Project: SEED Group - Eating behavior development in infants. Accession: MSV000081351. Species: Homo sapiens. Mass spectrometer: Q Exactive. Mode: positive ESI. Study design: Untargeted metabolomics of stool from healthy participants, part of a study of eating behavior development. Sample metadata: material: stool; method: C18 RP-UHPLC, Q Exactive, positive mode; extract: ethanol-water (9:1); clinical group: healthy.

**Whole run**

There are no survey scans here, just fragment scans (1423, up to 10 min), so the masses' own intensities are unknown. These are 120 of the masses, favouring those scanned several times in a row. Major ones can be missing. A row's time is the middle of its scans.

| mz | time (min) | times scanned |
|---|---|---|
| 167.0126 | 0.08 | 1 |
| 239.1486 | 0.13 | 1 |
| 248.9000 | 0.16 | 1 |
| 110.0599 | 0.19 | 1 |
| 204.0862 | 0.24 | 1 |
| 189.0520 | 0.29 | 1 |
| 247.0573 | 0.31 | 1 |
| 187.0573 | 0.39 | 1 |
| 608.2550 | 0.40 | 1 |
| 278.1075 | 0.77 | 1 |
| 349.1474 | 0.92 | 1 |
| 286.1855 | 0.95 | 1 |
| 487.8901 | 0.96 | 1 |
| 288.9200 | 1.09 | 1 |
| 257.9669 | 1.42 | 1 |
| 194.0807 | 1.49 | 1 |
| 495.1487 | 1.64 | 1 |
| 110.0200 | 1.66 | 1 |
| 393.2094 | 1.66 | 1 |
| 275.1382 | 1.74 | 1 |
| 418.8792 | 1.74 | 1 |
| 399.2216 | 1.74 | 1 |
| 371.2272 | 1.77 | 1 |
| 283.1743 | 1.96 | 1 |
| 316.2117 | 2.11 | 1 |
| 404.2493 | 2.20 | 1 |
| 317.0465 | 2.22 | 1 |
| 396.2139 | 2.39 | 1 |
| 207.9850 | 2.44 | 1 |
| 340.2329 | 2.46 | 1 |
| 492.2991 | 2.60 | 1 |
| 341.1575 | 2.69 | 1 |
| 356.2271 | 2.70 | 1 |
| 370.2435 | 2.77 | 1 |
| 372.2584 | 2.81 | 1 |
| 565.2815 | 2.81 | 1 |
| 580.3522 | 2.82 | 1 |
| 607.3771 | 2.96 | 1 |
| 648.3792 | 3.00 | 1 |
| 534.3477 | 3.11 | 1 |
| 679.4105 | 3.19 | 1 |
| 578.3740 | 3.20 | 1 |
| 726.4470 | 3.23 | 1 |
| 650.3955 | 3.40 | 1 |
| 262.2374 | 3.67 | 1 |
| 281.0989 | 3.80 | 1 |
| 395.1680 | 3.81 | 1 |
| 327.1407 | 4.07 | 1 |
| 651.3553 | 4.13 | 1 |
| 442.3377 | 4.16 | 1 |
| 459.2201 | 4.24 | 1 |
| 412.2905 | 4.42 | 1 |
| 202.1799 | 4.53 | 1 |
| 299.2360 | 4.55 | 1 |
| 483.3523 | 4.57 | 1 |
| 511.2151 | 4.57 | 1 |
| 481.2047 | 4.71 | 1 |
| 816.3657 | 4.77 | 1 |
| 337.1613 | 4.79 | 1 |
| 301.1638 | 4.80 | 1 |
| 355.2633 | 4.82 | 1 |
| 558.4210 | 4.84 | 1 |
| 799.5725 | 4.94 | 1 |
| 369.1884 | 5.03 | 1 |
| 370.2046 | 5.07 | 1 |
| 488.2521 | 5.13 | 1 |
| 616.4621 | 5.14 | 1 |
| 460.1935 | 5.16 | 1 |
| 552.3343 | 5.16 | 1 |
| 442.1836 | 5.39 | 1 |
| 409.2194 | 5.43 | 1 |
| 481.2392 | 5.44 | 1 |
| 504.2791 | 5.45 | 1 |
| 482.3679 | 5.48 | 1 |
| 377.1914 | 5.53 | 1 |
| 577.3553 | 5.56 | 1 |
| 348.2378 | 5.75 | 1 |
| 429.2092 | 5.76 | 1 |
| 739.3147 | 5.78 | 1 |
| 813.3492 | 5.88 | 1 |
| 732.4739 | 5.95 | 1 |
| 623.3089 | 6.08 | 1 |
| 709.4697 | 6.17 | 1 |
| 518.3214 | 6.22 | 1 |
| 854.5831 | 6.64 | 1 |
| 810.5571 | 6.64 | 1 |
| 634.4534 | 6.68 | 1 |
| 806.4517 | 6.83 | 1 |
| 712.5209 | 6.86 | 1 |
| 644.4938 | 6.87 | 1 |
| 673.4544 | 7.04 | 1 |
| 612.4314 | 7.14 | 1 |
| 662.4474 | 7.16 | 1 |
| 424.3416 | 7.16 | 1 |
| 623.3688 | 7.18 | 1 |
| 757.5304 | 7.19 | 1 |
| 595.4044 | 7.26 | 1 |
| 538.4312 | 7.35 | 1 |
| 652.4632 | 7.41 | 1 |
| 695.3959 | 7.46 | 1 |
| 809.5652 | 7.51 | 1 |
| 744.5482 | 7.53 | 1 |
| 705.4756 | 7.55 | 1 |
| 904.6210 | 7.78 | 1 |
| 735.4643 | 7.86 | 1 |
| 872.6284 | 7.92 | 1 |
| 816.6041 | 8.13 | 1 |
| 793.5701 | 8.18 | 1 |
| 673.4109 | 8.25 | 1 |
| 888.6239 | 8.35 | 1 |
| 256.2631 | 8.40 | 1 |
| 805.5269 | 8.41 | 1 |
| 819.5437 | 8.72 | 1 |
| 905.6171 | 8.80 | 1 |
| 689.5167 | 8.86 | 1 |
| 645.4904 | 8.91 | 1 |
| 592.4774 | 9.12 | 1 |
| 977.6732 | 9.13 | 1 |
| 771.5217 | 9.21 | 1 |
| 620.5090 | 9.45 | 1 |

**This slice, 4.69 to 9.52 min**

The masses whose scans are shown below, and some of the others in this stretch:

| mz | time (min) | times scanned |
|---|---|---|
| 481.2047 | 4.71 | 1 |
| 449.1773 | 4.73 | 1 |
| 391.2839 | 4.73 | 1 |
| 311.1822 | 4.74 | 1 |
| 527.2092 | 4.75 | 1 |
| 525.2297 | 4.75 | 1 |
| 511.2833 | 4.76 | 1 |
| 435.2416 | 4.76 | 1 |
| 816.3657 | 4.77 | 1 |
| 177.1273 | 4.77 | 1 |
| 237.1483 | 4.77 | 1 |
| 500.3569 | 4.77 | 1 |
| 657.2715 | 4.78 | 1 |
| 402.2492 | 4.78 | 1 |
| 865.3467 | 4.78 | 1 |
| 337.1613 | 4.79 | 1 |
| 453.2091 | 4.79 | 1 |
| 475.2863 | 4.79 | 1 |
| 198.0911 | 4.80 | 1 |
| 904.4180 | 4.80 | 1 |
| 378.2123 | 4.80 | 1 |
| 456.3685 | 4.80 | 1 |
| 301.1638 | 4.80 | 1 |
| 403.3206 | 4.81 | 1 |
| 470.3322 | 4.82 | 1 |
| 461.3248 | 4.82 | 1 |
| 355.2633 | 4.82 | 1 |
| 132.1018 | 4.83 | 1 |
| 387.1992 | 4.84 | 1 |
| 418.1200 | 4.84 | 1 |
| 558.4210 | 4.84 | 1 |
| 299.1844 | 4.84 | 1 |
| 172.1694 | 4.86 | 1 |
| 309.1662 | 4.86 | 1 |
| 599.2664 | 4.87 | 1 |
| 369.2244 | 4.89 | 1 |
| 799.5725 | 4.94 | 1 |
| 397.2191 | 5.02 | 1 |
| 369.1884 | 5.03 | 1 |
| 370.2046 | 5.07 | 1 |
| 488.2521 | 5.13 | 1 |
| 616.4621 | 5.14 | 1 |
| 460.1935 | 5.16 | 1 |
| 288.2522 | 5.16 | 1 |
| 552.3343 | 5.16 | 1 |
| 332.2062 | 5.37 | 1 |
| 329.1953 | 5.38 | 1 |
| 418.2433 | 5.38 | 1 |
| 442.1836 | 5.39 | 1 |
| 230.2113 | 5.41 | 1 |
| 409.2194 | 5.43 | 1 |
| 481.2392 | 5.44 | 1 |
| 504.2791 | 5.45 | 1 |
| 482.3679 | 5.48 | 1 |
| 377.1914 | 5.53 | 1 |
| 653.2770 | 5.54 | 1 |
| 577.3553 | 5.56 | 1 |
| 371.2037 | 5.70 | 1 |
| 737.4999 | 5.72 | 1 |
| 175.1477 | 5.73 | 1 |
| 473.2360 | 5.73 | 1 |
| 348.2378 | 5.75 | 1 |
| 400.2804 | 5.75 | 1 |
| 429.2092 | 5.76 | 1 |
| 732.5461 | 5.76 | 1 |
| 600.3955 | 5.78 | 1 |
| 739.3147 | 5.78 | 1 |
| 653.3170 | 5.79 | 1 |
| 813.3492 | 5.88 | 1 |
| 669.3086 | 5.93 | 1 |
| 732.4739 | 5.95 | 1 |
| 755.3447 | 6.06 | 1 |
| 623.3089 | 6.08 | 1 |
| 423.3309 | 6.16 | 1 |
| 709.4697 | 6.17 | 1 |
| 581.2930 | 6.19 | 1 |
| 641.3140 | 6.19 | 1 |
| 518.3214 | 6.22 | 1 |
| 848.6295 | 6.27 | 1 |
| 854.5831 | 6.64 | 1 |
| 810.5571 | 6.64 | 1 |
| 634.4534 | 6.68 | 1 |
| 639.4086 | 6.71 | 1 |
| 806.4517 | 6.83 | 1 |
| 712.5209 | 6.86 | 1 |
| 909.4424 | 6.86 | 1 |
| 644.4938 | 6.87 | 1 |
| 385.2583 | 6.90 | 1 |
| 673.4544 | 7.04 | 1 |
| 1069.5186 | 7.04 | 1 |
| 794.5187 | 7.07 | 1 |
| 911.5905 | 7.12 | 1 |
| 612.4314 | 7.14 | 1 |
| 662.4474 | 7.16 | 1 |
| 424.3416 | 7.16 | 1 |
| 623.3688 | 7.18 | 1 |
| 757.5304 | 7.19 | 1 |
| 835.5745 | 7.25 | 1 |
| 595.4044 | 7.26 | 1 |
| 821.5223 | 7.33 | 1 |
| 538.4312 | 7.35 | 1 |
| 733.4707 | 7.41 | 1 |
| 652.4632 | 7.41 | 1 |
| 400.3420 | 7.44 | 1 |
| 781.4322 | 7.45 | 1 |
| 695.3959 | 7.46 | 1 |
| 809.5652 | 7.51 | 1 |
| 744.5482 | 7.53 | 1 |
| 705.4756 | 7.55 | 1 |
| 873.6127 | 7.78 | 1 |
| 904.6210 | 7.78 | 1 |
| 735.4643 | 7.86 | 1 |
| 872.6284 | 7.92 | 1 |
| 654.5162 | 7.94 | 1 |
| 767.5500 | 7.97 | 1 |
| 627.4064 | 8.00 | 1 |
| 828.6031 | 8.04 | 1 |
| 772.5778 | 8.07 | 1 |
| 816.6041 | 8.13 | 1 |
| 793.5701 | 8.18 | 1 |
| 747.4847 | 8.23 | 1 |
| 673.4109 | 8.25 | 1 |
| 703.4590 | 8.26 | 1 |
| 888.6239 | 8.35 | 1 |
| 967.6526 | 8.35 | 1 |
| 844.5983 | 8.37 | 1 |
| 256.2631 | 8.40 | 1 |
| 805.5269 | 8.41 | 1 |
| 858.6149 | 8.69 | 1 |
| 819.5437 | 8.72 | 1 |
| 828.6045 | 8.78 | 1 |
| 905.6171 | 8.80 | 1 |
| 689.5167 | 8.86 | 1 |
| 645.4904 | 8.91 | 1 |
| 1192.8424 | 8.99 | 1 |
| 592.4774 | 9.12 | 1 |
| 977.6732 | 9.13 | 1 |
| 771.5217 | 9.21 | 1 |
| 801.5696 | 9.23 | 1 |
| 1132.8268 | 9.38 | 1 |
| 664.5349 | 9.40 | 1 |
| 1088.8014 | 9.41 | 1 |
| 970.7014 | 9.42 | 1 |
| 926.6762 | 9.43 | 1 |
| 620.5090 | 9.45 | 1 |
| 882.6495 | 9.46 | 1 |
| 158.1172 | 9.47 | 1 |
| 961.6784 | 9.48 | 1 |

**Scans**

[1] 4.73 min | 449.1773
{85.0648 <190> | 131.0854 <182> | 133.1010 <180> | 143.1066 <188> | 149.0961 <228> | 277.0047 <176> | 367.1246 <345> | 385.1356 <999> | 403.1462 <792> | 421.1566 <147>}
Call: Ranked ion formulas (unconfirmed): C18H29N2O11+ 0.10. Low-mass fragments fit 149.0961 C10H13O+, 143.1066 C8H15O2+, 131.0854 C10H11+, 85.0648 C5H9O+.

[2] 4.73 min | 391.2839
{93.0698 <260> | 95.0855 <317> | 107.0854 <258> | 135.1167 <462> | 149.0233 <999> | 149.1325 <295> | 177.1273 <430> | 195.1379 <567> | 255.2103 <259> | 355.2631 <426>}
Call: Ion formula C24H39O4+; adduct and structure open. Class: Steroids and steroid derivatives.
Fragment ions: 355.2631 C24H35O2+; 255.2103 C19H27+; 195.1379 C12H19O2+; 177.1273 C12H17O+; 149.1325 C11H17+; 149.0233 C8H5O3+; 135.1167 C10H15+; 107.0854 C8H11+; 95.0855 C7H11+; 93.0698 C7H9+

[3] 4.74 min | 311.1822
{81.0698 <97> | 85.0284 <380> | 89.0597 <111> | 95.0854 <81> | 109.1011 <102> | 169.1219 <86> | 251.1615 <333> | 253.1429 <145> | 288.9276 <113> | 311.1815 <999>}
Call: Likely formula C15H28O5 ([M+Na]+, ion C15H28NaO5+).
Fragment ions: 311.1815 C15H28NaO5+ precursor; 251.1615 C13H24NaO3+; 169.1219 C10H17O2+; 109.1011 C8H13+; 95.0854 C7H11+; 89.0597 C4H9O2+; 85.0284 C4H5O2+; 81.0698 C6H9+

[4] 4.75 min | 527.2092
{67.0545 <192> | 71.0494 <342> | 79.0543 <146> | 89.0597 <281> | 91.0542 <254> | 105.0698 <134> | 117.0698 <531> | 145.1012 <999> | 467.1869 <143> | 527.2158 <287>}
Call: Low-mass fragments fit 145.1012 C11H13+, 117.0698 C9H9+, 105.0698 C8H9+, 91.0542 C7H7+, 89.0597 C4H9O2+, 79.0543 C6H7+, 71.0494 C4H7O+, 67.0545 C5H7+. Often a marker: 91.0542 (benzyl or tropylium), 89.0597 (polyethylene glycol unit); isomers are possible.

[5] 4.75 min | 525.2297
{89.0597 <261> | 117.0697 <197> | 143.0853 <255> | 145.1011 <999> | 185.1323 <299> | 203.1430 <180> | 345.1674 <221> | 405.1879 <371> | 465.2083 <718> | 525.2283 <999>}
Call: Likely formula C24H38O11 ([M+Na]+, ion C24H38NaO11+).
Fragment ions: 525.2283 C24H38NaO11+ precursor; 465.2083 C22H34NaO9+; 405.1879 C20H30NaO7+; 345.1674 C18H26NaO5+; 203.1430 C14H19O+; 185.1323 C14H17+; 145.1011 C11H13+; 143.0853 C11H11+; 117.0697 C9H9+; 89.0597 C4H9O2+

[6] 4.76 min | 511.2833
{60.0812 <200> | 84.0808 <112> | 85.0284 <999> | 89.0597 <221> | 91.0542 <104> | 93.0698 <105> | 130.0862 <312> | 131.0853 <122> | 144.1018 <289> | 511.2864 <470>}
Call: Ranked ion formulas (unconfirmed): C26H43N2O6S+ 0.64. Assuming C26H43N2O6S+: fragment formulas: 144.1018 C7H14NO2+, 131.0853 C10H11+, 130.0862 C6H12NO2+, 93.0698 C7H9+, 91.0542 C7H7+, 85.0284 C4H5O2+, 84.0808 C5H10N+, 60.0812 C3H10N+.

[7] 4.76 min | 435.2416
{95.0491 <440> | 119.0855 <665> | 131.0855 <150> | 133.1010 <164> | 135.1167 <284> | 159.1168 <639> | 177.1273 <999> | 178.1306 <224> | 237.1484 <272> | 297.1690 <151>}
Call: Ranked ion formulas (unconfirmed): C22H35N4O3S+ 0.14. Low-mass fragments fit 159.1168 C12H15+, 135.1167 C10H15+, 131.0855 C10H11+, 119.0855 C9H11+, 95.0491 C6H7O+.

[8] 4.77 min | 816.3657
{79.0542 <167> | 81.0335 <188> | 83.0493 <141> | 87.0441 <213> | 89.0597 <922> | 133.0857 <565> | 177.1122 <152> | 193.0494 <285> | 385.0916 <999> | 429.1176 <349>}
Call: Likely formula C38H54O18 ([M+NH4]+, ion C38H58NO18+).
Fragment ions: 429.1176 C22H21O9+; 385.0916 C20H17O8+; 193.0494 C10H9O4+; 177.1122 C8H17O4+; 89.0597 C4H9O2+; 87.0441 C4H7O2+; 83.0493 C5H7O+; 81.0335 C5H5O+; 79.0542 C6H7+

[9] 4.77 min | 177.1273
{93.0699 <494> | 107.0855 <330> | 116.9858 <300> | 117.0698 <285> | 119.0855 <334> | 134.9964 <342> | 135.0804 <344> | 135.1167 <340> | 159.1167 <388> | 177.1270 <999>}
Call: Ion formula C12H17O+; adduct and structure open.
Fragment ions: 177.1270 C12H17O+ precursor; 159.1167 C12H15+; 135.1167 C10H15+; 135.0804 C9H11O+; 119.0855 C9H11+; 117.0698 C9H9+; 107.0855 C8H11+; 93.0699 C7H9+

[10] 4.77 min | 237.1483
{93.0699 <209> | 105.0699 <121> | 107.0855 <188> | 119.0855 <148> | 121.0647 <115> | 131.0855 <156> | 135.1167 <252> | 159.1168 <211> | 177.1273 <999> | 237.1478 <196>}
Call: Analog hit: Jasmonic acid | CCC=CCC1C(=O)CCC1CC(=O)O | [M+H]+ | delta +26.0157 | +C2H2. (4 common, 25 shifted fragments) Ion C14H21O3+, neutral C14H20O3. The scaffold is a hypothesis.
Fragment ions: 237.1478 C14H21O3+ precursor; 177.1273 C12H17O+; 159.1168 C12H15+; 135.1167 C10H15+; 131.0855 C10H11+; 121.0647 C8H9O+; 119.0855 C9H11+; 107.0855 C8H11+; 105.0699 C8H9+; 93.0699 C7H9+

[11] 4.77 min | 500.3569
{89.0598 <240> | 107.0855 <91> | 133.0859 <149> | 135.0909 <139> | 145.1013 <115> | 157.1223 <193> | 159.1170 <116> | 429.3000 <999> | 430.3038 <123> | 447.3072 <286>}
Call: Likely formula C27H46O7 ([M+NH4]+, ion C27H50NO7+). Class: Steroids and steroid derivatives.
Fragment ions: 429.3000 C27H41O4+; 159.1170 C12H15+; 157.1223 C9H17O2+; 145.1013 C11H13+; 107.0855 C8H11+

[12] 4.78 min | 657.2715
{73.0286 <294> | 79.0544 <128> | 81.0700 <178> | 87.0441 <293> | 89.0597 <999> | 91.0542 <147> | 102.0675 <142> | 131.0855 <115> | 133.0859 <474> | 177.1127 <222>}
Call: Ranked ion formulas (unconfirmed): C26H45N2O17+ 0.34. Low-mass fragments fit 131.0855 C10H11+, 91.0542 C7H7+, 89.0597 C4H9O2+, 87.0441 C4H7O2+, 81.0700 C6H9+, 79.0544 C6H7+, 73.0286 C3H5O2+. Often a marker: 89.0597 (polyethylene glycol unit); isomers are possible.

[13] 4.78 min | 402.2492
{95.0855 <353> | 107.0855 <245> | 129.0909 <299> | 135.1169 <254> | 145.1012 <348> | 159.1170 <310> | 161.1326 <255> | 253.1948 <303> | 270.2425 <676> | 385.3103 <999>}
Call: Best ion formula, uncertain: C20H36NO7+. A better scan would help confirm this.
Fragment ions: 270.2425 C16H32NO2+; 253.1948 C19H25+; 161.1326 C12H17+; 159.1170 C12H15+; 145.1012 C11H13+; 135.1169 C10H15+; 129.0909 C7H13O2+; 107.0855 C8H11+; 95.0855 C7H11+

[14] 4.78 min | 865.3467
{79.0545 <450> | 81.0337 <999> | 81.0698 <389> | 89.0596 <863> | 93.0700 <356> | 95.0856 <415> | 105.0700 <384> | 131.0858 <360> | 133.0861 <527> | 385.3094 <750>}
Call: Likely formula C40H58O19 ([M+Na]+, ion C40H58NaO19+). This ion alone may not settle the call.
Fragment ions: 385.3094 C26H41O2+; 131.0858 C10H11+; 105.0700 C8H9+; 95.0856 C7H11+; 93.0700 C7H9+; 89.0596 C4H9O2+; 81.0698 C6H9+; 81.0337 C5H5O+; 79.0545 C6H7+

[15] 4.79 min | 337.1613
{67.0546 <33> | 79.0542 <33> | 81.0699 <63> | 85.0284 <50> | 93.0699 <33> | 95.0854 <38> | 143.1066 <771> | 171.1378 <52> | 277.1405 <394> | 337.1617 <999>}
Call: Likely formula C16H26O6 ([M+Na]+, ion C16H26NaO6+).
Fragment ions: 337.1617 C16H26NaO6+ precursor; 277.1405 C14H22NaO4+; 171.1378 C10H19O2+; 143.1066 C8H15O2+; 95.0854 C7H11+; 93.0699 C7H9+; 85.0284 C4H5O2+; 81.0699 C6H9+; 79.0542 C6H7+; 67.0546 C5H7+

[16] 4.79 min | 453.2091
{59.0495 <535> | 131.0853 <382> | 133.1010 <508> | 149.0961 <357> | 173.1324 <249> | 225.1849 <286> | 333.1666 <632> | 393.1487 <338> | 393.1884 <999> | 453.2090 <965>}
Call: Likely formula C21H34O9 ([M+Na]+, ion C21H34NaO9+).
Fragment ions: 453.2090 C21H34NaO9+ precursor; 393.1884 C19H30NaO7+; 333.1666 C17H26NaO5+; 225.1849 C14H25O2+; 173.1324 C13H17+; 149.0961 C10H13O+; 131.0853 C10H11+; 59.0495 C3H7O+

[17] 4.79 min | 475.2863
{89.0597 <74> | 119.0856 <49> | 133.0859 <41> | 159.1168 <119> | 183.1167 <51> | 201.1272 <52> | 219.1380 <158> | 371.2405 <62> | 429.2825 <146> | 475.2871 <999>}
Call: Best ion formula, uncertain: C28H43O4S+. A better scan would help confirm this.
Fragment ions: 475.2871 C28H43O4S+ precursor; 429.2825 C27H41O2S+; 371.2405 C24H35OS+; 219.1380 C14H19O2+; 201.1272 C14H17O+; 183.1167 C14H15+; 159.1168 C12H15+; 119.0856 C9H11+

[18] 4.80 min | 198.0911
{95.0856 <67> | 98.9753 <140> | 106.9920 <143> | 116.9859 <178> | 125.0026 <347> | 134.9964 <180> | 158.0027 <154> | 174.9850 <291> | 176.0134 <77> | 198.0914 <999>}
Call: Reads as calcium adduct ion (CaC7H16N3O+).

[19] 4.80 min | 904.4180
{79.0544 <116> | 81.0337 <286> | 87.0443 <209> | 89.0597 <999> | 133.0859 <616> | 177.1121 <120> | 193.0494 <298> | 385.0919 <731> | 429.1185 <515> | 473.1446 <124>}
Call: Best ion formula, uncertain: C42H66NO20+.
Fragment ions: 473.1446 C24H25O10+; 429.1185 C22H21O9+; 385.0919 C20H17O8+; 193.0494 C10H9O4+; 177.1121 C8H17O4+; 89.0597 C4H9O2+; 87.0443 C4H7O2+; 81.0337 C5H5O+; 79.0544 C6H7+

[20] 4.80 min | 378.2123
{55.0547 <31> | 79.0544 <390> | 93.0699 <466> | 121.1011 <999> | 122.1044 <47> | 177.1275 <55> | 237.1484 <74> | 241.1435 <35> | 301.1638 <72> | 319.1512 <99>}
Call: Likely formula C17H28O8 ([M+NH4]+, ion C17H32NO8+). Class: Carboxylic acids and derivatives.
Fragment ions: 301.1638 C15H25O6+; 237.1484 C14H21O3+; 177.1275 C12H17O+; 121.1011 C9H13+; 93.0699 C7H9+; 79.0544 C6H7+
Ranked candidates for C17H28O8 [M+NH4]+: 4,6,8-triacetyloxynonan-2-yl acetate, CC(=O)OC(C)CC(CC(CC(C)OC(C)=O)OC(C)=O)OC(C)=O 21%; [5-acetyloxy-3,3-bis(2-acetyloxyethyl)pentyl] acetate, CC(=O)OCCC(CCOC(C)=O)(CCOC(C)=O)CCOC(C)=O 14%; [(2R,3R,4R,5S)-3,4,5-triacetyloxynonan-2-yl] acetate, CCCCC(OC(C)=O)C(OC(C)=O)C(OC(C)=O)C(C)OC(C)=O 6%; none of these 59%

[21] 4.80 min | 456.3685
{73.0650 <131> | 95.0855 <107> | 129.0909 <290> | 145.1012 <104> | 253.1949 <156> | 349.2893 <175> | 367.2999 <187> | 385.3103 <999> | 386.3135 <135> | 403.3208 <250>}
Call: [M+NH4]+ of C26H46O5; a weak lead is CC(O)C(O)CCC(C)C1CCC2C3C(O)CC4CC(O)CCC4(C)C3CC(O)C12C or something close to it. Class: Steroids and steroid derivatives.
Fragment ions: 403.3208 C26H43O3+; 385.3103 C26H41O2+; 367.2999 C26H39O+; 145.1012 C11H13+; 129.0909 C7H13O2+; 95.0855 C7H11+; 73.0650 C4H9O+
Ranked candidates for C26H46O5 [M+NH4]+: CC(O)C(O)CCC(C)C1CCC2C3C(O)CC4CC(O)CCC4(C)C3CC(O)C12C 22%; CC(CCC(O)CCO)C1CCC2C3C(O)CC4CC(O)CCC4(C)C3CC(O)C12C 13%; none of these 65%

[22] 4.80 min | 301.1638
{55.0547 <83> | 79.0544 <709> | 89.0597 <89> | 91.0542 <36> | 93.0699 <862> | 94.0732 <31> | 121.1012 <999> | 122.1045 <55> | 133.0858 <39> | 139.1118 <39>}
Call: Likely formula C15H24O6 ([M+H]+, ion C15H25O6+).
Fragment ions: 121.1012 C9H13+; 93.0699 C7H9+; 89.0597 C4H9O2+; 79.0544 C6H7+; 55.0547 C4H7+

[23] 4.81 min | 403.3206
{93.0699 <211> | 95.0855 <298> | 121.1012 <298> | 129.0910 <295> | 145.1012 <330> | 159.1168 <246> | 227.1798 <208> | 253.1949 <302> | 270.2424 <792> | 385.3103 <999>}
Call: Comes out with scan 21, and together they fit one molecule, C26H46O5, as [M+NH4]+ there and [M+H-2H2O]+ here. That would make the ion C26H43O3+.
Fragment ions: 385.3103 C26H41O2+; 227.1798 C17H23+; 159.1168 C12H15+; 145.1012 C11H13+; 129.0910 C7H13O2+; 121.1012 C9H13+; 95.0855 C7H11+; 93.0699 C7H9+
Ranked candidates for C26H46O5 [M+H-2H2O]+: CC(O)C(O)CCC(C)C1CCC2C3C(O)CC4CC(O)CCC4(C)C3CC(O)C12C 19%; CC(CCC(O)CCO)C1CCC2C3C(O)CC4CC(O)CCC4(C)C3CC(O)C12C 13%; none of these 68%

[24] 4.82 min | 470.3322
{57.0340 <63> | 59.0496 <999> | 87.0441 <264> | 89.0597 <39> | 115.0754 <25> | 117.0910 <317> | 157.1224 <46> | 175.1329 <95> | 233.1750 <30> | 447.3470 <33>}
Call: Best ion formula, uncertain: C22H48NO9+.
Fragment ions: 175.1329 C9H19O3+; 157.1224 C9H17O2+; 117.0910 C6H13O2+; 87.0441 C4H7O2+; 59.0496 C3H7O+; 57.0340 C3H5O+

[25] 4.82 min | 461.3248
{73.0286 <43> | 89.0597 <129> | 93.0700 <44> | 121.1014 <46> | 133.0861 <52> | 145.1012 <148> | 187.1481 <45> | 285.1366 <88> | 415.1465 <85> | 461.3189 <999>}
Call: Comes out with scan 21, and the two masses fit one molecule, C26H46O5, as [M+NH4]+ there and [M+Na]+ here. Going by this scan only: Low-mass fragments fit 145.1012 C11H13+, 121.1014 C9H13+, 93.0700 C7H9+, 89.0597 C4H9O2+, 73.0286 C3H5O2+. Often a marker: 89.0597 (polyethylene glycol unit); isomers are possible.

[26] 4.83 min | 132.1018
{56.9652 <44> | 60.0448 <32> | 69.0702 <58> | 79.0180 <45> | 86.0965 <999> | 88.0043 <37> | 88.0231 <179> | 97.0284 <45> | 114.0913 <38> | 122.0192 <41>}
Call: [M+H]+ of C6H13NO2; a weak lead is Leucine, CC(C)CC(N)C(=O)O or something close to it.
Fragment ions: 86.0965 C5H12N+; 69.0702 C5H9+

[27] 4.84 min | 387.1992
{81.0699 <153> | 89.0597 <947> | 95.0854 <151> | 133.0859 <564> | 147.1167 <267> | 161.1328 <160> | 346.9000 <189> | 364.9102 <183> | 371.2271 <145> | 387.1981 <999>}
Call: Best ion formula, uncertain: C17H32NaO8+. This ion alone may not settle the call.
Fragment ions: 387.1981 C17H32NaO8+ precursor; 161.1328 C12H17+; 147.1167 C11H15+; 95.0854 C7H11+; 89.0597 C4H9O2+; 81.0699 C6H9+

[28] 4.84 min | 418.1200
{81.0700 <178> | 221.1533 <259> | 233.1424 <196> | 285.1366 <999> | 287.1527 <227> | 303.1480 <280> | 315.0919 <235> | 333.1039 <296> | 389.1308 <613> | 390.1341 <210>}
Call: Low-mass fragments fit 81.0700 C6H9+.

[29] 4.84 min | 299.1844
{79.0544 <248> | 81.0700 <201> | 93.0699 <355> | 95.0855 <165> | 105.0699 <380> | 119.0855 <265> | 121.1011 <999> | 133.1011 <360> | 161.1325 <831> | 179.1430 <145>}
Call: Likely formula C16H26O5 ([M+H]+, ion C16H27O5+).
Fragment ions: 179.1430 C12H19O+; 161.1325 C12H17+; 121.1011 C9H13+; 119.0855 C9H11+; 105.0699 C8H9+; 95.0855 C7H11+; 93.0699 C7H9+; 81.0700 C6H9+; 79.0544 C6H7+

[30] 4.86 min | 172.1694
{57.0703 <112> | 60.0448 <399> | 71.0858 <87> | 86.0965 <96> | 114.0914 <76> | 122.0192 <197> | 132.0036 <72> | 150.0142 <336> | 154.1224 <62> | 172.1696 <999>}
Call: Likely formula C10H21NO ([M+H]+, ion C10H22NO+).

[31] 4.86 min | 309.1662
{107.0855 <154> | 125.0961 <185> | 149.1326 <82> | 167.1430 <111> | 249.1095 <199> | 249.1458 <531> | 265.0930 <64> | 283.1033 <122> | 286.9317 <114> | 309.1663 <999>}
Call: Best ion formula, uncertain: C15H26NaO5+. A better scan would help confirm this.
Fragment ions: 309.1663 C15H26NaO5+ precursor; 249.1458 C13H22NaO3+; 249.1095 C12H18NaO4+; 167.1430 C11H19O+; 149.1326 C11H17+; 125.0961 C8H13O+; 107.0855 C8H11+

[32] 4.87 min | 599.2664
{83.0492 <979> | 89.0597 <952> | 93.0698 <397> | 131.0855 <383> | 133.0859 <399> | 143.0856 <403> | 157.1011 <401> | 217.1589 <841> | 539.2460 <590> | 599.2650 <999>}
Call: Best ion formula, uncertain: C27H44NaO13+. This ion alone may not settle the call.
Fragment ions: 599.2650 C27H44NaO13+ precursor; 539.2460 C25H40NaO11+; 217.1589 C15H21O+; 157.1011 C12H13+; 143.0856 C11H11+; 131.0855 C10H11+; 93.0698 C7H9+; 89.0597 C4H9O2+; 83.0492 C5H7O+

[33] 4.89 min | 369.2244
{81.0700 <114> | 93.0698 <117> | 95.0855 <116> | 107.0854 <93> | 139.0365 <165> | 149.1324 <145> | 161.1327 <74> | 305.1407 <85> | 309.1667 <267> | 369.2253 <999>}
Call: Ranked ion formulas (unconfirmed): C18H34NaO6+ 0.12. Low-mass fragments fit 161.1327 C12H17+, 149.1324 C11H17+, 107.0854 C8H11+, 95.0855 C7H11+, 93.0698 C7H9+, 81.0700 C6H9+.

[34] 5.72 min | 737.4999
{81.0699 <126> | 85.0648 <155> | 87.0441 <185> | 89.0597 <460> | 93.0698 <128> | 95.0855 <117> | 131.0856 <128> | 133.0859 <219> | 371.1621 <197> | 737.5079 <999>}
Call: Low-mass fragments fit 131.0856 C10H11+, 95.0855 C7H11+, 93.0698 C7H9+, 89.0597 C4H9O2+, 87.0441 C4H7O2+, 85.0648 C5H9O+, 81.0699 C6H9+. Often a marker: 89.0597 (polyethylene glycol unit); isomers are possible.

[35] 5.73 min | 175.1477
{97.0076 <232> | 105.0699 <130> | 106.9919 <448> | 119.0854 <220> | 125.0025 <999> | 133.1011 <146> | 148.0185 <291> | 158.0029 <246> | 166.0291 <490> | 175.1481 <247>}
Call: Ion formula C13H19+; adduct and structure open. A better scan would help confirm this. Much of the strong signal is not assigned to this ion.

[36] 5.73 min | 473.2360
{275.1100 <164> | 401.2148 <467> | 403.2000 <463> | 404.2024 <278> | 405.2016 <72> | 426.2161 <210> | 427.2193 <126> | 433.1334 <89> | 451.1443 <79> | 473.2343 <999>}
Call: Unassigned.

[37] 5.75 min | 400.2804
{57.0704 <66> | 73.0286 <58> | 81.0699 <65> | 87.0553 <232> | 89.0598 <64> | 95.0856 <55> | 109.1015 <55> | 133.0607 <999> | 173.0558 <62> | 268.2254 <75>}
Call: [M+H]+ of C20H37N3O5; a weak lead is CCCCCCCCCCCCCC(=O)NCC(=O)NC(CC(N)=O)C(=O)O or something close to it. Class: Carboxylic acids and derivatives.
Fragment ions: 173.0558 C6H9N2O4+; 133.0607 C4H9N2O3+; 109.1015 C8H13+; 95.0856 C7H11+; 87.0553 C3H7N2O+; 81.0699 C6H9+; 73.0286 C3H5O2+; 57.0704 C4H9+

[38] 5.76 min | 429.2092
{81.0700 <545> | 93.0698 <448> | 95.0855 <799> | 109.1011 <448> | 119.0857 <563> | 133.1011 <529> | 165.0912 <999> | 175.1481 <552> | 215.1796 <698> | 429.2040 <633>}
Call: Low-mass fragments fit 165.0912 C10H13O2+, 119.0857 C9H11+, 109.1011 C8H13+, 95.0855 C7H11+, 93.0698 C7H9+, 81.0700 C6H9+.

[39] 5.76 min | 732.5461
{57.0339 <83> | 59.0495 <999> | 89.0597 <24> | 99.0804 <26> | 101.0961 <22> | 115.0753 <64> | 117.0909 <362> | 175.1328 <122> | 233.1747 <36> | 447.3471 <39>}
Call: C36H74O13, seen as [M+NH4]+; assigned to PPG (12), CC(O)COC(C)COC(C)COC(C)COC(C)COC(C)COC(C)COC(C)COC(C)COC(C)COC(C)COC(C)CO. Class: Organooxygen compounds.
Fragment ions: 175.1328 C9H19O3+; 117.0909 C6H13O2+; 115.0753 C6H11O2+; 59.0495 C3H7O+; 57.0339 C3H5O+
Ranked candidates for C36H74O13 [M+NH4]+: PPG (12), CC(O)COC(C)COC(C)COC(C)COC(C)COC(C)COC(C)COC(C)COC(C)COC(C)COC(C)COC(C)CO 95%; none of these 5%

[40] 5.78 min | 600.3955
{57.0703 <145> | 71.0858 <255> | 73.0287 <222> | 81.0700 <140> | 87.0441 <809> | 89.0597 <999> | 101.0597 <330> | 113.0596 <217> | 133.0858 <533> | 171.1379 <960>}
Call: Likely formula C28H54O12 ([M+NH4]+, ion C28H58NO12+).
Fragment ions: 171.1379 C10H19O2+; 113.0596 C6H9O2+; 101.0597 C5H9O2+; 89.0597 C4H9O2+; 87.0441 C4H7O2+; 81.0700 C6H9+; 73.0287 C3H5O2+; 71.0858 C5H11+; 57.0703 C4H9+
Ranked candidates for C28H54O12 [M+NH4]+: CCCCCCCC(=O)OCCOCCOCCOCCOCCOCCOCCOCCOCCOC(C)=O 10%; CCCCCCCC(=O)OCCOCCOCCOCCOCCOCCOCCOCCOCCC(=O)OC 9%; CCCCC(CC)C(=O)OCCOCCOCCOCCOCCOCCOCCOCCOCCOC(C)=O 5%; none of these 76%

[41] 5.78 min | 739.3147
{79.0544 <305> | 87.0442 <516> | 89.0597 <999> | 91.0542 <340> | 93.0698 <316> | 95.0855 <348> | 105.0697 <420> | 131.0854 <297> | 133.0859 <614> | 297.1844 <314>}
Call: Ranked ion formulas (unconfirmed): C36H51O16+ 0.32; C29H56O19P+ 0.23; C34H52NaO16+ 0.09. Low-mass fragments fit 131.0854 C10H11+, 105.0697 C8H9+, 95.0855 C7H11+, 93.0698 C7H9+, 91.0542 C7H7+, 89.0597 C4H9O2+, 87.0442 C4H7O2+, 79.0544 C6H7+. Often a marker: 91.0542 (benzyl or tropylium), 89.0597 (polyethylene glycol unit); isomers are possible.

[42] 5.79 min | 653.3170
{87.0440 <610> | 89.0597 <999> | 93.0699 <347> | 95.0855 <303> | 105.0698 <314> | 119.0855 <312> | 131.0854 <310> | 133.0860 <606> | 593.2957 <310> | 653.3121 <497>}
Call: Ranked ion formulas (unconfirmed): C33H49O13+ 0.68. Top candidate: [M+H]+ of C33H48O13. Assuming C33H49O13+: fragment formulas: 593.2957 C31H45O11+, 131.0854 C10H11+, 119.0855 C9H11+, 105.0698 C8H9+, 95.0855 C7H11+, 93.0699 C7H9+, 89.0597 C4H9O2+, 87.0440 C4H7O2+. Precursor loses C2H4O2 to 593.2957.

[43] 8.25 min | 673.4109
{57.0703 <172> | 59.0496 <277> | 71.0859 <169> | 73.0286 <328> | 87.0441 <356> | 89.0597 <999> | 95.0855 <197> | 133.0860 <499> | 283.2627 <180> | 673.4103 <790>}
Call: Low-mass fragments fit 95.0855 C7H11+, 89.0597 C4H9O2+, 87.0441 C4H7O2+, 73.0286 C3H5O2+, 71.0859 C5H11+, 59.0496 C3H7O+, 57.0703 C4H9+. Often a marker: 89.0597 (polyethylene glycol unit); isomers are possible.

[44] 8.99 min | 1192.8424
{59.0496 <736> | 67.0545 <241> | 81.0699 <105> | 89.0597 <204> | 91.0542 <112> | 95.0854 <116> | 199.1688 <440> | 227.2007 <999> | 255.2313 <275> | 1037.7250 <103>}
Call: Low-mass fragments fit 95.0854 C7H11+, 91.0542 C7H7+, 89.0597 C4H9O2+, 81.0699 C6H9+, 67.0545 C5H7+, 59.0496 C3H7O+. Often a marker: 89.0597 (polyethylene glycol unit); isomers are possible.

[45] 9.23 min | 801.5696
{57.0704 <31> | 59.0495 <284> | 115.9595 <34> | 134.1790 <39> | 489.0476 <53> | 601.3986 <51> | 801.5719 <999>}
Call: [M+Na]+ of C42H82O12; a weak lead is CCCCCCCCCCCCCCCC(=O)OCCOCCOCCOCCOCCOCCOCCOCCOCCOC(=O)CCCCCCC or something close to it. This ion alone may not settle the call.
Fragment ions: 801.5719 C42H82NaO12+ precursor; 59.0495 C3H7O+; 57.0704 C4H9+

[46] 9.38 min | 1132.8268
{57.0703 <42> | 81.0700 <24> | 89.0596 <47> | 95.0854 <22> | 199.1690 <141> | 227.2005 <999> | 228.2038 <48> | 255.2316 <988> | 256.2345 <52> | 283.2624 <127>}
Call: Best ion formula, uncertain: C58H118NO19+.
Fragment ions: 283.2624 C18H35O2+; 255.2316 C16H31O2+; 227.2005 C14H27O2+; 199.1690 C12H23O2+; 89.0596 C4H9O2+; 57.0703 C4H9+
Ranked candidates for C58H114O19 [M+NH4]+: CCCCCCCCCCCCCC(=O)OCCOCCOCCOCCOCCOCCOCCOCCOCCOCCOCCOCCOCCOCCOCCOCCOC(=O)CCCCCCCCCCC (in silico) 16%; none of these 84%

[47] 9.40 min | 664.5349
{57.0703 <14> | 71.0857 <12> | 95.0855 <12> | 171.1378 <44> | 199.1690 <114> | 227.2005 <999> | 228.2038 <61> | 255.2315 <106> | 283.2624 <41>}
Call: [M+NH4]+ of C36H70O9; a weak lead is CCCCCCCCCCCCCCCC(=O)OCCOCCOCCOCCOCCOCCOC(=O)CCCCCCC or something close to it.
Fragment ions: 283.2624 C18H35O2+; 255.2315 C16H31O2+; 227.2005 C14H27O2+; 199.1690 C12H23O2+; 171.1378 C10H19O2+
Ranked candidates for C36H70O9 [M+NH4]+: CCCCCCCCCCCCCCCC(=O)OCCOCCOCCOCCOCCOCCOC(=O)CCCCCCC 29%; CCCCCCCCCCCC(=O)OCCOCCOCCOCCOCCOCCOC(=O)CCCCCCCCCCC 28%; CCCCCCCCCCCCCC(=O)OCCOCCOCCOCCOCCOCCOC(=O)CCCCCCCCC (in silico) 4%; none of these 39%

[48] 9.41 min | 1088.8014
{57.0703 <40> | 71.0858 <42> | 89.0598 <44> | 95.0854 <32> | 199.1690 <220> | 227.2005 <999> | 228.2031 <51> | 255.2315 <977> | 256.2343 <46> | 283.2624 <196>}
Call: Best ion formula, uncertain: C56H114NO18+.
Fragment ions: 283.2624 C18H35O2+; 255.2315 C16H31O2+; 227.2005 C14H27O2+; 199.1690 C12H23O2+; 89.0598 C4H9O2+; 71.0858 C5H11+; 57.0703 C4H9+
Ranked candidates for C56H110O18 [M+NH4]+: CCCCCCCCCCCCCC(=O)OCCOCCOCCOCCOCCOCCOCCOCCOCCOCCOCCOCCOCCOCCOCCOC(=O)CCCCCCCCCCC (in silico) 18%; none of these 82%

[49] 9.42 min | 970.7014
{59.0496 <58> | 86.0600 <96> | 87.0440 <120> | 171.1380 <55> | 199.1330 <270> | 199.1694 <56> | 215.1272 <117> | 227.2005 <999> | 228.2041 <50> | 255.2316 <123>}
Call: Low-mass fragments fit 171.1380 C10H19O2+, 87.0440 C4H7O2+, 86.0600 C4H8NO+, 59.0496 C3H7O+.

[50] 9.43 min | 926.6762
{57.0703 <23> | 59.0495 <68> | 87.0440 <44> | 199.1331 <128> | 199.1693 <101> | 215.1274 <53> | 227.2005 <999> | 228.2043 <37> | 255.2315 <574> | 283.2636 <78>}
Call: Best ion formula, uncertain: C48H96NO15+.
Fragment ions: 283.2636 C18H35O2+; 255.2315 C16H31O2+; 227.2005 C14H27O2+; 215.1274 C11H19O4+; 199.1693 C12H23O2+; 199.1331 C11H19O3+; 87.0440 C4H7O2+; 59.0495 C3H7O+

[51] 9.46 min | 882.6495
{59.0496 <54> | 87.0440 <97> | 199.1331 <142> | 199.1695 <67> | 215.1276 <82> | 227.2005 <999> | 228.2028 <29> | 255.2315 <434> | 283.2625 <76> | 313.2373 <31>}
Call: Low-mass fragments fit 87.0440 C4H7O2+, 59.0496 C3H7O+.

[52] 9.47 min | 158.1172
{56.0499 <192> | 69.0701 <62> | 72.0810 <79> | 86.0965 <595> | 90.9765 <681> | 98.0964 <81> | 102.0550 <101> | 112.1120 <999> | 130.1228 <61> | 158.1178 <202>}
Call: Likely formula C8H15NO2 ([M+H]+, ion C8H16NO2+). Class: Carboxylic acids and derivatives.
Fragment ions: 158.1178 C8H16NO2+ precursor; 130.1228 C7H16NO+; 112.1120 C7H14N+; 102.0550 C4H8NO2+; 98.0964 C6H12N+; 86.0965 C5H12N+; 72.0810 C4H10N+; 69.0701 C5H9+; 56.0499 C3H6N+
Ranked candidates for C8H15NO2 [M+H]+: 2-(ethenylamino)-4-methylpentanoic acid, C=CNC(CC(C)C)C(=O)O 7%; 2-methyl-4-(2-methylpropyl)-1,3-oxazolidin-5-one, CC(C)CC1NC(C)OC1=O 7%; none of these 86%

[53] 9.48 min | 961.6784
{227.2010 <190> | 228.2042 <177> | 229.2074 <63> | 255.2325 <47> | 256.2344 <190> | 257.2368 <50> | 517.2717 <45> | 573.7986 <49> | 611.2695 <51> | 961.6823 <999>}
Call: Best ion formula, uncertain: C50H98NaO15+. This ion alone may not settle the call.

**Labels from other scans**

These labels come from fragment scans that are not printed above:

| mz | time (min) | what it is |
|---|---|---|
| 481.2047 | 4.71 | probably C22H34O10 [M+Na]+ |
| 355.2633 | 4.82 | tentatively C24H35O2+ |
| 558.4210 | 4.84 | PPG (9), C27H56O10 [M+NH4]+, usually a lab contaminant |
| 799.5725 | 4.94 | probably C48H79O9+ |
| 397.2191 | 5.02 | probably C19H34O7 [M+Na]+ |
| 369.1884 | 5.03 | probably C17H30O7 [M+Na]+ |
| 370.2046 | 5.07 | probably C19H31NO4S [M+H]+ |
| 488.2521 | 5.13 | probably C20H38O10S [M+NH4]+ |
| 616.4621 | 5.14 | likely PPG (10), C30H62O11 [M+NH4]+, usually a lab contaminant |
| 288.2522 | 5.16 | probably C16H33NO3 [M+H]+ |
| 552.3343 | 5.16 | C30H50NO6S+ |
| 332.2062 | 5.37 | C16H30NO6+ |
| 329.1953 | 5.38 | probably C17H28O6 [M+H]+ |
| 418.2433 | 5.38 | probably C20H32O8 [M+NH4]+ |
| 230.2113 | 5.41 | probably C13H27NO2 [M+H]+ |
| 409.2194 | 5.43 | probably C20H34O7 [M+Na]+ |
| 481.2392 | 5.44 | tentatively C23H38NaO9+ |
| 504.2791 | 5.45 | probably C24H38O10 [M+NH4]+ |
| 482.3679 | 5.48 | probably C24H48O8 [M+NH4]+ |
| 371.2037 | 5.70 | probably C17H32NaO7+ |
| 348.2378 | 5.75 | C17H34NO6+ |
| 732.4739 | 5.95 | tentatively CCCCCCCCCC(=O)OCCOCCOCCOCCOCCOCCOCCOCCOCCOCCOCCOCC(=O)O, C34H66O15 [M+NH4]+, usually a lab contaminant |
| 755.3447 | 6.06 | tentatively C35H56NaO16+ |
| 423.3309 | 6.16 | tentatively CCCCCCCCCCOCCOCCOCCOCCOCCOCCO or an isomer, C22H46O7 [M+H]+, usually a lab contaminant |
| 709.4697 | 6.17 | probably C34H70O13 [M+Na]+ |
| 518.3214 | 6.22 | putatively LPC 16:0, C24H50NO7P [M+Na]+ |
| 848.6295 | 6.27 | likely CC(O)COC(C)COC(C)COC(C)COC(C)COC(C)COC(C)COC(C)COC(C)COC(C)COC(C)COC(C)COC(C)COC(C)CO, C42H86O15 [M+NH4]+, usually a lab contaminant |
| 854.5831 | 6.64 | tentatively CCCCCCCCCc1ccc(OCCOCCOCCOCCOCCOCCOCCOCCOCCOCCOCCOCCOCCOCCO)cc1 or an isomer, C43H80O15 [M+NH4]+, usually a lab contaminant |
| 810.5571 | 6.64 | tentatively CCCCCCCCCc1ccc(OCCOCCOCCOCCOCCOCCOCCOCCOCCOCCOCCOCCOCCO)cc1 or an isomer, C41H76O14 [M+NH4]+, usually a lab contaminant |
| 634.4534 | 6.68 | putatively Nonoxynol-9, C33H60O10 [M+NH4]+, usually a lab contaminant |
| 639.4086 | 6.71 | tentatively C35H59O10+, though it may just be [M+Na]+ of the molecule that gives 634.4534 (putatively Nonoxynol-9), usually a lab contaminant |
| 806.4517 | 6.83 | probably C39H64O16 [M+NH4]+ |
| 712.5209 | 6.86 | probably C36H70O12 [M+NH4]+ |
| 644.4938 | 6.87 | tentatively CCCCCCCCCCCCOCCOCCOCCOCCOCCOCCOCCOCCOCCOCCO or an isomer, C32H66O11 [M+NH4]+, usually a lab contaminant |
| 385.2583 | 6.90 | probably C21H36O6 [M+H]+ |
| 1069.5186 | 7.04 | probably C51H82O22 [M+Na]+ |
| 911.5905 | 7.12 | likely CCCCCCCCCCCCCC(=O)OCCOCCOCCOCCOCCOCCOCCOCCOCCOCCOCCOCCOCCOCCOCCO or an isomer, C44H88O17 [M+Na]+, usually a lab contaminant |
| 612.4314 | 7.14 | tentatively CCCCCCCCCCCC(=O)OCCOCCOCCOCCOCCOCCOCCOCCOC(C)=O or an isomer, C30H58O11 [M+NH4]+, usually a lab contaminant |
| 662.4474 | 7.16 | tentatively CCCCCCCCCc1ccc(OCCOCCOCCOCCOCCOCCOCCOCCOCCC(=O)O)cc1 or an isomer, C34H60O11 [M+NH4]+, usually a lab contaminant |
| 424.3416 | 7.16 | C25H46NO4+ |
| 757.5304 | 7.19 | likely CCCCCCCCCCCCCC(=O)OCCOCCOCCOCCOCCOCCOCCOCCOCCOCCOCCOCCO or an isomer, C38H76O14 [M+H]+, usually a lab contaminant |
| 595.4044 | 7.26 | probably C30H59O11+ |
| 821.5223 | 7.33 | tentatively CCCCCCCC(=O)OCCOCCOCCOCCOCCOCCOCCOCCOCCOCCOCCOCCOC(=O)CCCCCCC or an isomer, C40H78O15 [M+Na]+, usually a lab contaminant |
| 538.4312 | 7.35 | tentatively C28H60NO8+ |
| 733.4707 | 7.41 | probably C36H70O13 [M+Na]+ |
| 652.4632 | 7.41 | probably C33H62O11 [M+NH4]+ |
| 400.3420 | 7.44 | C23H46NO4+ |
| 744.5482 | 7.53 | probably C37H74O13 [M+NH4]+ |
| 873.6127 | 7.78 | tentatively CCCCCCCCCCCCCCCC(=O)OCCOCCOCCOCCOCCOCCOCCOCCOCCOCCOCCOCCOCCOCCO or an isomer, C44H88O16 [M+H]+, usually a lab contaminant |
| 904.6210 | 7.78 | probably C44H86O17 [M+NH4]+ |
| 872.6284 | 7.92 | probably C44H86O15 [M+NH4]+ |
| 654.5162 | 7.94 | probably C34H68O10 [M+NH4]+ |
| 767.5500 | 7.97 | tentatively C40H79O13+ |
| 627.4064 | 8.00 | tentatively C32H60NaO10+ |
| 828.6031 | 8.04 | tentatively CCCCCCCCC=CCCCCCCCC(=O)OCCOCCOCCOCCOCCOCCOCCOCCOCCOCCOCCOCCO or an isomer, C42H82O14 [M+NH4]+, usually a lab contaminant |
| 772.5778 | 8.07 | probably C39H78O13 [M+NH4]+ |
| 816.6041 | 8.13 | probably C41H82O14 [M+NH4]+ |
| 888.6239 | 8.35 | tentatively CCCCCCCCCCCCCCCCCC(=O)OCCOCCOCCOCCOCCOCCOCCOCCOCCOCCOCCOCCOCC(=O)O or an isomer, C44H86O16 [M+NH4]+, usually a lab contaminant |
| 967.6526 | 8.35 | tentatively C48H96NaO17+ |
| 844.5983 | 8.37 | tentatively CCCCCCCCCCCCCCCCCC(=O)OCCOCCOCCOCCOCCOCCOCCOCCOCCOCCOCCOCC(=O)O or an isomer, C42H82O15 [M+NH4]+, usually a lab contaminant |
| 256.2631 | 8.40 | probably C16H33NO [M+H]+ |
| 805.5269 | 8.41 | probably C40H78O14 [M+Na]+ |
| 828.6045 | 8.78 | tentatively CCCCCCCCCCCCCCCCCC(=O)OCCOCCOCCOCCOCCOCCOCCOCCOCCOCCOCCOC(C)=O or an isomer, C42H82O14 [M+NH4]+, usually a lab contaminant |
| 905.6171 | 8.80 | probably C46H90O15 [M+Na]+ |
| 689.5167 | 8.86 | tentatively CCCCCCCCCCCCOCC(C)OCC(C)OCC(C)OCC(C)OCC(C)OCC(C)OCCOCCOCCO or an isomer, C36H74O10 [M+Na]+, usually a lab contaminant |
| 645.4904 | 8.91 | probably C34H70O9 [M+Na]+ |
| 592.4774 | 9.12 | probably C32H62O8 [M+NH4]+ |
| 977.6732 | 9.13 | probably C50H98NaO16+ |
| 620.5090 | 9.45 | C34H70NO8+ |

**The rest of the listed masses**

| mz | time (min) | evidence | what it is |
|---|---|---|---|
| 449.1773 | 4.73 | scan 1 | unassigned |
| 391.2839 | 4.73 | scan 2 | C24H39O4+ |
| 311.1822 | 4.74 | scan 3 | probably C15H28O5 [M+Na]+ |
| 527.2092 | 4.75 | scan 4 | unassigned |
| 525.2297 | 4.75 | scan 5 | probably C24H38O11 [M+Na]+ |
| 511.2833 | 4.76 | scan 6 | unassigned |
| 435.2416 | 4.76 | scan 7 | unassigned |
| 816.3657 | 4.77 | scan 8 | probably C38H54O18 [M+NH4]+ |
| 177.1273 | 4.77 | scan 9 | C12H17O+ |
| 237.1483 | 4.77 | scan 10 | probably C14H20O3 [M+H]+ |
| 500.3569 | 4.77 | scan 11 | probably C27H46O7 [M+NH4]+ |
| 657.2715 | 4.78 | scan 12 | unassigned |
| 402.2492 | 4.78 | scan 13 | tentatively C20H36NO7+ |
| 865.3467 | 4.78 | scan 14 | probably C40H58O19 [M+Na]+ |
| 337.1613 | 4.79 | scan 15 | probably C16H26O6 [M+Na]+ |
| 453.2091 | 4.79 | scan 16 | probably C21H34O9 [M+Na]+ |
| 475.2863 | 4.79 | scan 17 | tentatively C28H43O4S+ |
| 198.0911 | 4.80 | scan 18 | probably a calcium adduct ion |
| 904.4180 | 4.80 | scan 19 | tentatively C42H66NO20+ |
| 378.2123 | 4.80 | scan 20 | probably C17H28O8 [M+NH4]+ |
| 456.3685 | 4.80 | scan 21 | tentatively CC(O)C(O)CCC(C)C1CCC2C3C(O)CC4CC(O)CCC4(C)C3CC(O)C12C or an isomer, C26H46O5 [M+NH4]+ |
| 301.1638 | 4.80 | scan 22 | probably C15H24O6 [M+H]+ |
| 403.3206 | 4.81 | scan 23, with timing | probably [M+H-2H2O]+ of the molecule that gives 456.3685 (C26H46O5) |
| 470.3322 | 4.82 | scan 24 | tentatively C22H48NO9+ |
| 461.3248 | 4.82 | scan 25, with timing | probably [M+Na]+ of the molecule that gives 456.3685 (C26H46O5) |
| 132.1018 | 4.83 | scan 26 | tentatively Leucine or an isomer, C6H13NO2 [M+H]+ |
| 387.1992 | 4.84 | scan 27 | tentatively C17H32NaO8+ |
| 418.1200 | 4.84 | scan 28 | unassigned |
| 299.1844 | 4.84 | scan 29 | probably C16H26O5 [M+H]+ |
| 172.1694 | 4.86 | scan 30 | probably C10H21NO [M+H]+ |
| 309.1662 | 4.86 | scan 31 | tentatively C15H26NaO5+ |
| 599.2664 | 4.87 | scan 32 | tentatively C27H44NaO13+ |
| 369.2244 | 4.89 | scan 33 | unassigned |
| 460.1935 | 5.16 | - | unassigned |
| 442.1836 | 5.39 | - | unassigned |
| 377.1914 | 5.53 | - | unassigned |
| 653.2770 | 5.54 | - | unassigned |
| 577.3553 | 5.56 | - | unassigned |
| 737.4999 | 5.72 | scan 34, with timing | probably [M+Na]+ of the molecule that gives 732.5461 (PPG (12)), usually a lab contaminant |
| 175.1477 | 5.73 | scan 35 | probably C13H19+ (the spectrum may be mixed) |
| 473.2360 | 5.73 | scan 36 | unassigned |
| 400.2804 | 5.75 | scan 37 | tentatively CCCCCCCCCCCCCC(=O)NCC(=O)NC(CC(N)=O)C(=O)O or an isomer, C20H37N3O5 [M+H]+ |
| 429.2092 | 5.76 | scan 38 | unassigned |
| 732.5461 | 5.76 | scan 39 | PPG (12), C36H74O13 [M+NH4]+, usually a lab contaminant |
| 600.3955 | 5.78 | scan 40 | probably C28H54O12 [M+NH4]+ |
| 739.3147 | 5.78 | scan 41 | unassigned |
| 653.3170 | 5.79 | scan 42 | unassigned |
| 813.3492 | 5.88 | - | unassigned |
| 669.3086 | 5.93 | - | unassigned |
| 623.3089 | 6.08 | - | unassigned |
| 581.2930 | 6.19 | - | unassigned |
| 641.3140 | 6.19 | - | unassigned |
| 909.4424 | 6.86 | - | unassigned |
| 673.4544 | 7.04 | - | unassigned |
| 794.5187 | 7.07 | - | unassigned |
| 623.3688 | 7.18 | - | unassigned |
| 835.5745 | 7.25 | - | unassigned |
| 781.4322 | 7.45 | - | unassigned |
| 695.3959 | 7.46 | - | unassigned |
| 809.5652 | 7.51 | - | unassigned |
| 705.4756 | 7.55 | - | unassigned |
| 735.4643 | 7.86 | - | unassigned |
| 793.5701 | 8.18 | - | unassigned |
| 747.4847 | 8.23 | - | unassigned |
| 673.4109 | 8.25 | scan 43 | unassigned |
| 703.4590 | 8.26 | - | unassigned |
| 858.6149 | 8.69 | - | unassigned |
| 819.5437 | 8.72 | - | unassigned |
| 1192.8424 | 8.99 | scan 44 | unassigned |
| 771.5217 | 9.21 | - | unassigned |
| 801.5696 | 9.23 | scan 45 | tentatively CCCCCCCCCCCCCCCC(=O)OCCOCCOCCOCCOCCOCCOCCOCCOCCOC(=O)CCCCCCC or an isomer, C42H82O12 [M+Na]+, usually a lab contaminant |
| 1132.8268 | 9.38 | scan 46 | tentatively C58H118NO19+ |
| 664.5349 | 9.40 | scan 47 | tentatively CCCCCCCCCCCCCCCC(=O)OCCOCCOCCOCCOCCOCCOC(=O)CCCCCCC or an isomer, C36H70O9 [M+NH4]+, usually a lab contaminant |
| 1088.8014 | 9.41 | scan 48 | tentatively C56H114NO18+ |
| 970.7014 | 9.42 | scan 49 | unassigned |
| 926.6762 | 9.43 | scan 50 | tentatively C48H96NO15+ |
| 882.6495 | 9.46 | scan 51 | unassigned |
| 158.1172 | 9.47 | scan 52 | probably C8H15NO2 [M+H]+ |
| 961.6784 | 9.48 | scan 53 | tentatively C50H98NaO15+ |

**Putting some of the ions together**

- At 4.80 min, 3 masses probably come from one molecule, tentatively CC(O)C(O)CCC(C)C1CCC2C3C(O)CC4CC(O)CCC4(C)C3CC(O)C12C or an isomer (C26H46O5): 456.3685 [M+NH4]+, 461.3248 [M+Na]+ and 403.3206 [M+H-2H2O]+.
- At 5.76 min, 2 masses probably come from one molecule, PPG (12) (C36H74O13), usually a lab contaminant: 732.5461 [M+NH4]+ and 737.4999 [M+Na]+.